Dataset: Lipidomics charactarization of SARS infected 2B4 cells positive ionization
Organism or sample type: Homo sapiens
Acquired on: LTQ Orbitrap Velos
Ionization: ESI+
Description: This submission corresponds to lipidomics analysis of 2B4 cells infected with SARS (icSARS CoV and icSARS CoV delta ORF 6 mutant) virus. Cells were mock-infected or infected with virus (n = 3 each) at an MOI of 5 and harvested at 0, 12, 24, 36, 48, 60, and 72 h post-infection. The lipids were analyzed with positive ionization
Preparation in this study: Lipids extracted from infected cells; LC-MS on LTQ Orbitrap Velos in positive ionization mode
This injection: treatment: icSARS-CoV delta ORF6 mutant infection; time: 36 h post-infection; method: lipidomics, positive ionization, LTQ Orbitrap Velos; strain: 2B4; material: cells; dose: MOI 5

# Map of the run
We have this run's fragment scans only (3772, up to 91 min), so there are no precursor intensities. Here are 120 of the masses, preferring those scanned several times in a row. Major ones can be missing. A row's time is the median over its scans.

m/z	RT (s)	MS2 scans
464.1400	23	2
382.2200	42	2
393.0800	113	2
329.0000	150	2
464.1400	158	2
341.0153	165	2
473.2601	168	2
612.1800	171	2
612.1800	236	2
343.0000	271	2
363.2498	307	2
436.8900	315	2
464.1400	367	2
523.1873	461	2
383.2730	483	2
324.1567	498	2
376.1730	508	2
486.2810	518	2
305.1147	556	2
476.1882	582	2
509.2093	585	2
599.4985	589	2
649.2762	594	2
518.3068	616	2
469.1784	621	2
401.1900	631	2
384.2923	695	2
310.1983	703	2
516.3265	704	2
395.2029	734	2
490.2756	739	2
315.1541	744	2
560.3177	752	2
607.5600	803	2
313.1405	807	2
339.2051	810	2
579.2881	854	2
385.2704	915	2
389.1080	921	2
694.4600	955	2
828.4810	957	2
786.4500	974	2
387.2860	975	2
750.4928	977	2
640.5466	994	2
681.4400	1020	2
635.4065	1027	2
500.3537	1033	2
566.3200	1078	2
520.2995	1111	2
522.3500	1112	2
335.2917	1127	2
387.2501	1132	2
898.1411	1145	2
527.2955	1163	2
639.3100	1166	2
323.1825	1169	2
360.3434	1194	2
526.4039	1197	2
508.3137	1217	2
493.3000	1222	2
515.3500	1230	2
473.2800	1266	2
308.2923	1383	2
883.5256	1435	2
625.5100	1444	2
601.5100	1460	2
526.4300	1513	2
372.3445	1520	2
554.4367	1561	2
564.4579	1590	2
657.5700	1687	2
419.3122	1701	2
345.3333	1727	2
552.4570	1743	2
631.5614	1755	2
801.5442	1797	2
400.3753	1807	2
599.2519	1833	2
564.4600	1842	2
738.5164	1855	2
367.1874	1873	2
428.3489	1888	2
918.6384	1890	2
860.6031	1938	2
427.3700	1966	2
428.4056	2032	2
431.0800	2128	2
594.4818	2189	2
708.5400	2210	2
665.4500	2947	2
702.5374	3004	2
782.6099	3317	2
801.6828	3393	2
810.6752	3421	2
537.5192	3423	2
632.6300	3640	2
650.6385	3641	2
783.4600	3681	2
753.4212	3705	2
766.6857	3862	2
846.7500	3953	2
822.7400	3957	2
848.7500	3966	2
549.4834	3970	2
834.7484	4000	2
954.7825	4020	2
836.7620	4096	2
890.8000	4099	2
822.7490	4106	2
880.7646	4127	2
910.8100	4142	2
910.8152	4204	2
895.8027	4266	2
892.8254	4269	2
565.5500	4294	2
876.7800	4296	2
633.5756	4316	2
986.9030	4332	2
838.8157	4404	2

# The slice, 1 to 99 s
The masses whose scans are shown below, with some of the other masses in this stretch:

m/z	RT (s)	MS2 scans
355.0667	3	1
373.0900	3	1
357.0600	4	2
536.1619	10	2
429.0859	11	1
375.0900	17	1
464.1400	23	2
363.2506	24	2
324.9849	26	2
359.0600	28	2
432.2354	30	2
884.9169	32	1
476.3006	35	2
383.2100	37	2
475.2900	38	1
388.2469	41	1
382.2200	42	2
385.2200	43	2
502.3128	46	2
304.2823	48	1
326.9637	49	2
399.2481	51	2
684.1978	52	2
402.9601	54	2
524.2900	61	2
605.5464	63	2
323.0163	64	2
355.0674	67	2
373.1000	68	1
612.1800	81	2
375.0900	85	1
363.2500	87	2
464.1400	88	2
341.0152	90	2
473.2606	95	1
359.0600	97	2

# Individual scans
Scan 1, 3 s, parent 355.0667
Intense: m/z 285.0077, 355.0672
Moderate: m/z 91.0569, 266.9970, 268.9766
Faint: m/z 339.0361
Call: Likely siloxane background ion.

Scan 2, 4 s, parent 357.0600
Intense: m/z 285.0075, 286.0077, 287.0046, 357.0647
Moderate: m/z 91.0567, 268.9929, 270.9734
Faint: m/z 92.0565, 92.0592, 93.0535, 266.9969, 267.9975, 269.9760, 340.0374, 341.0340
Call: Likely inorganic or metal-containing ion. This scan alone may not settle the call.

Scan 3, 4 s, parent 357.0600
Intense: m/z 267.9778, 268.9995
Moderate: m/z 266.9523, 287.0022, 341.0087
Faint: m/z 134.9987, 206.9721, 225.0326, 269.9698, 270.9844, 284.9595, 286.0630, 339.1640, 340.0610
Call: Likely inorganic or metal-containing ion. This scan alone may not settle the call.

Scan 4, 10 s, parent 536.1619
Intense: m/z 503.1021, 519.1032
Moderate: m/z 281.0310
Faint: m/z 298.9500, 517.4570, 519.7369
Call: Likely siloxane background ion. This scan alone may not settle the call.

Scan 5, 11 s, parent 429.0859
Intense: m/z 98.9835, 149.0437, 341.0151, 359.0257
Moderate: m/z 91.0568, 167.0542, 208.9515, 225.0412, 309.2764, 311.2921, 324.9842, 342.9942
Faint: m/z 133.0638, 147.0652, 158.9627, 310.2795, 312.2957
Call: Likely siloxane background ion.

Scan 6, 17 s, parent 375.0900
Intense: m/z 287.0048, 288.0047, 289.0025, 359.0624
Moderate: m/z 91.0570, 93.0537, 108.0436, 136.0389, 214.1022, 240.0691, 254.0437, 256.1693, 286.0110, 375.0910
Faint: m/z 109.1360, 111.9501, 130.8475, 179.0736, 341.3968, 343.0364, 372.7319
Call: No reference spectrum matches. No confident formula. By mass alone: 108.0436 C6H6NO+, 93.0537 C3H9O3+.

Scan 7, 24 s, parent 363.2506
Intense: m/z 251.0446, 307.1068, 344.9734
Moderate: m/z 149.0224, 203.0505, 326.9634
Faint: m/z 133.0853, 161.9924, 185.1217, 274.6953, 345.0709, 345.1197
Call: Tentative composition C22H35O4+. Some main peaks are unassigned, so the spectrum may be mixed.

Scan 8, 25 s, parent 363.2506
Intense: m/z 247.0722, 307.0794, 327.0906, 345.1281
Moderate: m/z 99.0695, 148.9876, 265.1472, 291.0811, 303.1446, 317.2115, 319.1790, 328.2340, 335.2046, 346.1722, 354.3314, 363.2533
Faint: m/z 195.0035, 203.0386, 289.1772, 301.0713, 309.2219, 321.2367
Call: Tentative composition C22H35O4+. This scan alone may not settle the call. Some main peaks are unassigned, so the spectrum may be mixed.

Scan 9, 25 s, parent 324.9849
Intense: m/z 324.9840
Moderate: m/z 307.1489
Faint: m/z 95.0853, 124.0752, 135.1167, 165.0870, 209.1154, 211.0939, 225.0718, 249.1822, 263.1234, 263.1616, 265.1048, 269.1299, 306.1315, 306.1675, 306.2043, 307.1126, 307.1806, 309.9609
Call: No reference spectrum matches. No confident formula. By mass alone: 124.0752 C7H10NO+, 95.0853 C7H11+.

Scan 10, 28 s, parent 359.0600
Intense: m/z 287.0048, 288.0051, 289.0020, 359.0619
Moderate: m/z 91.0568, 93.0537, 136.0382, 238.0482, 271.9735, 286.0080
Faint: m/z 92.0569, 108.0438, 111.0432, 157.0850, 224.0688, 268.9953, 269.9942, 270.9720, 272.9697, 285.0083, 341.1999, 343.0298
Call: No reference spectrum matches. No confident formula. By mass alone: 111.0432 C6H7O2+, 93.0537 C3H9O3+.

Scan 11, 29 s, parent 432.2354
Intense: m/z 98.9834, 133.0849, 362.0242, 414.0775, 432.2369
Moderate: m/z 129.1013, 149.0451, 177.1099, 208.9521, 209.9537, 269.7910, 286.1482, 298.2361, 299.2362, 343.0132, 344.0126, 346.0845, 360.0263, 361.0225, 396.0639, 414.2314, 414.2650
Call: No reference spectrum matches. No confident formula. By mass alone: 149.0451 C6H5N4O+, 133.0849 C6H13O3+, 129.1013 C6H13N2O+. Often a marker: 133.0849 (polyethylene glycol unit); isomers are possible.

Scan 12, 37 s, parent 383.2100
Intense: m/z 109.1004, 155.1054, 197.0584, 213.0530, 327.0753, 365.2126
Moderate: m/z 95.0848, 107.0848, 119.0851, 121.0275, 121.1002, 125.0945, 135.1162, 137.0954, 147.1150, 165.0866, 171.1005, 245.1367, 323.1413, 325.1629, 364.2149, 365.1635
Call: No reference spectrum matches. No confident formula. By mass alone: 171.1005 C9H15O3+, 155.1054 C9H15O2+, 137.0954 C9H13O+, 135.1162 C10H15+, 121.1002 C9H13+, 119.0851 C9H11+, 109.1004 C8H13+, 107.0848 C8H11+, 95.0848 C7H11+.

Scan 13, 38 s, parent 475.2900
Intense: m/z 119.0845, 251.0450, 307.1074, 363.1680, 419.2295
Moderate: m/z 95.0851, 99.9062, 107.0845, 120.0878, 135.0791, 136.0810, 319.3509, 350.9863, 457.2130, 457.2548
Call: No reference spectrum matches. No confident formula. By mass alone: 135.0791 C9H11O+, 119.0845 C9H11+, 107.0845 C8H11+, 95.0851 C7H11+.

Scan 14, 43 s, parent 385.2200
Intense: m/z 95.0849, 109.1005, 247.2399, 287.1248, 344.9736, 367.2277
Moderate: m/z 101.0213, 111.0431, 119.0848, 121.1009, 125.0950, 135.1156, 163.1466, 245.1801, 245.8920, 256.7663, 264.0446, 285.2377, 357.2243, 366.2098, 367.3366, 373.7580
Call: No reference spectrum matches. No confident formula. By mass alone: 163.1466 C12H19+, 135.1156 C10H15+, 125.0950 C8H13O+, 119.0848 C9H11+, 111.0431 C6H7O2+, 109.1005 C8H13+, 95.0849 C7H11+.

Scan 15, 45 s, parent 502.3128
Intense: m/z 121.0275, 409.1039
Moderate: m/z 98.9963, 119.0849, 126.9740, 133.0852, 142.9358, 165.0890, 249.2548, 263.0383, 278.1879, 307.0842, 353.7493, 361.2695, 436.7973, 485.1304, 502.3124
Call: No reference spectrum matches. No confident formula. By mass alone: 133.0852 C6H13O3+, 119.0849 C9H11+.

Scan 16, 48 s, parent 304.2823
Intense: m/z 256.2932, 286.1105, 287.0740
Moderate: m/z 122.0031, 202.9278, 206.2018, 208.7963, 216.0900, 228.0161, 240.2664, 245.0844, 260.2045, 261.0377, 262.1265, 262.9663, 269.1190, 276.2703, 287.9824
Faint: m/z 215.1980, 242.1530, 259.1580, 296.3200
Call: Ion formula C17H38NO3+; adduct and structure open. This scan alone may not settle the call. Some main peaks are unassigned, so the spectrum may be mixed.

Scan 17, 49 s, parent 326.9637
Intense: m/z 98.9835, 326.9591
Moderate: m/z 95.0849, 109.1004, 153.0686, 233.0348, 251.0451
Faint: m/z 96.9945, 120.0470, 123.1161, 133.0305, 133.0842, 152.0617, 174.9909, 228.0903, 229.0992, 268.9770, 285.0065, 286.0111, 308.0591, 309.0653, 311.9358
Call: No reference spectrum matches. No confident formula. By mass alone: 109.1004 C8H13+, 95.0849 C7H11+.

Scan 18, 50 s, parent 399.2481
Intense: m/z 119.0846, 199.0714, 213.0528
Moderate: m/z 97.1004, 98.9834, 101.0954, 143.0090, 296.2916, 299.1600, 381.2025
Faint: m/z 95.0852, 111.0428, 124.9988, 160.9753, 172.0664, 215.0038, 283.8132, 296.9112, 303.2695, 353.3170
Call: [M+H]+ of C18H39O7P; best candidate, uncertain: Tri(butoxyethyl)phosphate, CCCCOCCOP(=O)(OCCOCCCC)OCCOCCCC. Class: Organic phosphoric acids and derivatives.
Peak assignments:
299.1600: C12H28O6P+ loss of C6H12O
199.0714: C6H16O5P+
143.0090: C2H8O5P+
124.9988: C2H6O4P+
119.0846: C9H11+
101.0954: C6H13O+
98.9834: H4O4P+
97.1004: C7H13+
95.0852: C7H11+
Possible structures for C18H39O7P [M+H]+ (probability):
62% Tri(butoxyethyl)phosphate, CCCCOCCOP(=O)(OCCOCCCC)OCCOCCCC
5% tris[1-(2-methylpropoxy)ethyl] phosphate, CC(C)COC(C)OP(=O)(OC(C)OCC(C)C)OC(C)OCC(C)C
3% tris[2-(2-methylpropoxy)ethyl] phosphate, CC(C)COCCOP(=O)(OCCOCC(C)C)OCCOCC(C)C
30% none of these

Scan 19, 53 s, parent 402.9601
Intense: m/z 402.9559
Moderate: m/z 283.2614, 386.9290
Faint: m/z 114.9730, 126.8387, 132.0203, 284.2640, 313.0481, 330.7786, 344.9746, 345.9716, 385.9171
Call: Likely inorganic or metal-containing ion. This scan alone may not settle the call.

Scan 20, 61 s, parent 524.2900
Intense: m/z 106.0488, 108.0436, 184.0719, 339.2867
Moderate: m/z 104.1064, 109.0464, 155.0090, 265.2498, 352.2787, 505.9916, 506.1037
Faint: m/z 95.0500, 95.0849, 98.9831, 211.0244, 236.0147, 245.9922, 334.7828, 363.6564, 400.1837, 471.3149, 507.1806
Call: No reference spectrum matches. No confident formula. By mass alone: 108.0436 C6H6NO+, 106.0488 C3H8NO3+, 104.1064 C5H14NO+.

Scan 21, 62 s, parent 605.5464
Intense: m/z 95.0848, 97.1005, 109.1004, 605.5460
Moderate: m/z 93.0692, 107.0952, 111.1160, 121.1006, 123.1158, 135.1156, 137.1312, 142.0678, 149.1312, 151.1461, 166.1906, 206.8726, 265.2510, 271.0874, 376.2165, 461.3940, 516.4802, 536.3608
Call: Likely formula C39H74O5 ([M+H-H2O]+, ion C39H73O4+). Class: Glycerolipids.
Peak assignments:
605.5460: C39H73O4+ precursor
461.3940: C30H53O3+ loss of C9H20O
265.2510: C18H33O+
151.1461: C11H19+
149.1312: C11H17+
137.1312: C10H17+
135.1156: C10H15+
123.1158: C9H15+
121.1006: C9H13+
111.1160: C8H15+
109.1004: C8H13+
97.1005: C7H13+
95.0848: C7H11+
93.0692: C7H9+

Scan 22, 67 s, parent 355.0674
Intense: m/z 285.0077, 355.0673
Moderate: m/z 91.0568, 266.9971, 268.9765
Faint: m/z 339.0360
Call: Likely siloxane background ion.

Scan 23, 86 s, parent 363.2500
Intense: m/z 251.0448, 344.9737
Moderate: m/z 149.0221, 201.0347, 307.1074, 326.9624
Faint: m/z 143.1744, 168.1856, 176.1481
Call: Tentative composition C22H35O4+. Some main peaks are unassigned, so the spectrum may be mixed.

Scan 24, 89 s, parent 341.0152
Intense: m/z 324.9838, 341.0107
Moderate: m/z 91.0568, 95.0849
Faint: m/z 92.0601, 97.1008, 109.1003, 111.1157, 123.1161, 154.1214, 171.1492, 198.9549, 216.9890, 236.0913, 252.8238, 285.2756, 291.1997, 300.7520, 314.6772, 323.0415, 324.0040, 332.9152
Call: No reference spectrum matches. Formula candidates: C14H14ClN2O2S2+ 0.43. By mass alone: 109.1003 C8H13+, 97.1008 C7H13+, 95.0849 C7H11+.

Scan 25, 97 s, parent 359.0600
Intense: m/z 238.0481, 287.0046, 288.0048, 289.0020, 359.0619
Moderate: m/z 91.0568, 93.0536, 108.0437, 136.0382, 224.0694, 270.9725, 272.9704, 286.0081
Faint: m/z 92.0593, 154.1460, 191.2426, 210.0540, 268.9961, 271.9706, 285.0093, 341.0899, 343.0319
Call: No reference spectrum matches. No confident formula. By mass alone: 108.0437 C6H6NO+, 93.0536 C3H9O3+.

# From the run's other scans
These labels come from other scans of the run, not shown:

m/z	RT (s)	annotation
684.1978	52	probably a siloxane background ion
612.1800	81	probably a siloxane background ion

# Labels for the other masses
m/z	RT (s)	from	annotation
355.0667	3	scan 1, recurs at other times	probably a siloxane background ion (perhaps background, or a peak's tail)
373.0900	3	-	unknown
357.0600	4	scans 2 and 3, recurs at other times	probably an inorganic or metal-containing ion (perhaps background, or a peak's tail)
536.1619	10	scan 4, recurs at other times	probably a siloxane background ion (perhaps background, or a peak's tail)
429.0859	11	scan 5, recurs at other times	probably a siloxane background ion (perhaps background, or a peak's tail)
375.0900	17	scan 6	unknown
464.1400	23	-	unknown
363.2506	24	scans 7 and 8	tentatively C22H35O4+ (the spectrum may be mixed)
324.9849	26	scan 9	unknown
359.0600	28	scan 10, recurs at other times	unknown (perhaps background, or a peak's tail)
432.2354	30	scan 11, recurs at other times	unknown (perhaps background, or a peak's tail)
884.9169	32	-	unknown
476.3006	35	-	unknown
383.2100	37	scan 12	unknown
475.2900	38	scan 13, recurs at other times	unknown (perhaps background, or a peak's tail)
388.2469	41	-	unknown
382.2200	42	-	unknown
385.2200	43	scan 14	unknown
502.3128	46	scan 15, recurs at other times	unknown (perhaps background, or a peak's tail)
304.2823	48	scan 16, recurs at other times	probably C17H38NO3+ (the spectrum may be mixed) (perhaps background, or a peak's tail)
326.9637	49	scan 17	unknown
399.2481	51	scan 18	tentatively Tri(butoxyethyl)phosphate, C18H39O7P [M+H]+, usually a lab contaminant
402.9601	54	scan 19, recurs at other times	probably an inorganic or metal-containing ion (perhaps background, or a peak's tail)
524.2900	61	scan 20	unknown
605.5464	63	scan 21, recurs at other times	probably C39H74O5 [M+H-H2O]+ (perhaps background, or a peak's tail)
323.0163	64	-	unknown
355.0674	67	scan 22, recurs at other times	probably a siloxane background ion (perhaps background, or a peak's tail)
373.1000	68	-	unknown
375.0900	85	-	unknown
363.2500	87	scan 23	tentatively C22H35O4+ (the spectrum may be mixed)
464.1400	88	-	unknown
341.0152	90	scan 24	unknown
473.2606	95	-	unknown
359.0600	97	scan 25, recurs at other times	unknown (perhaps background, or a peak's tail)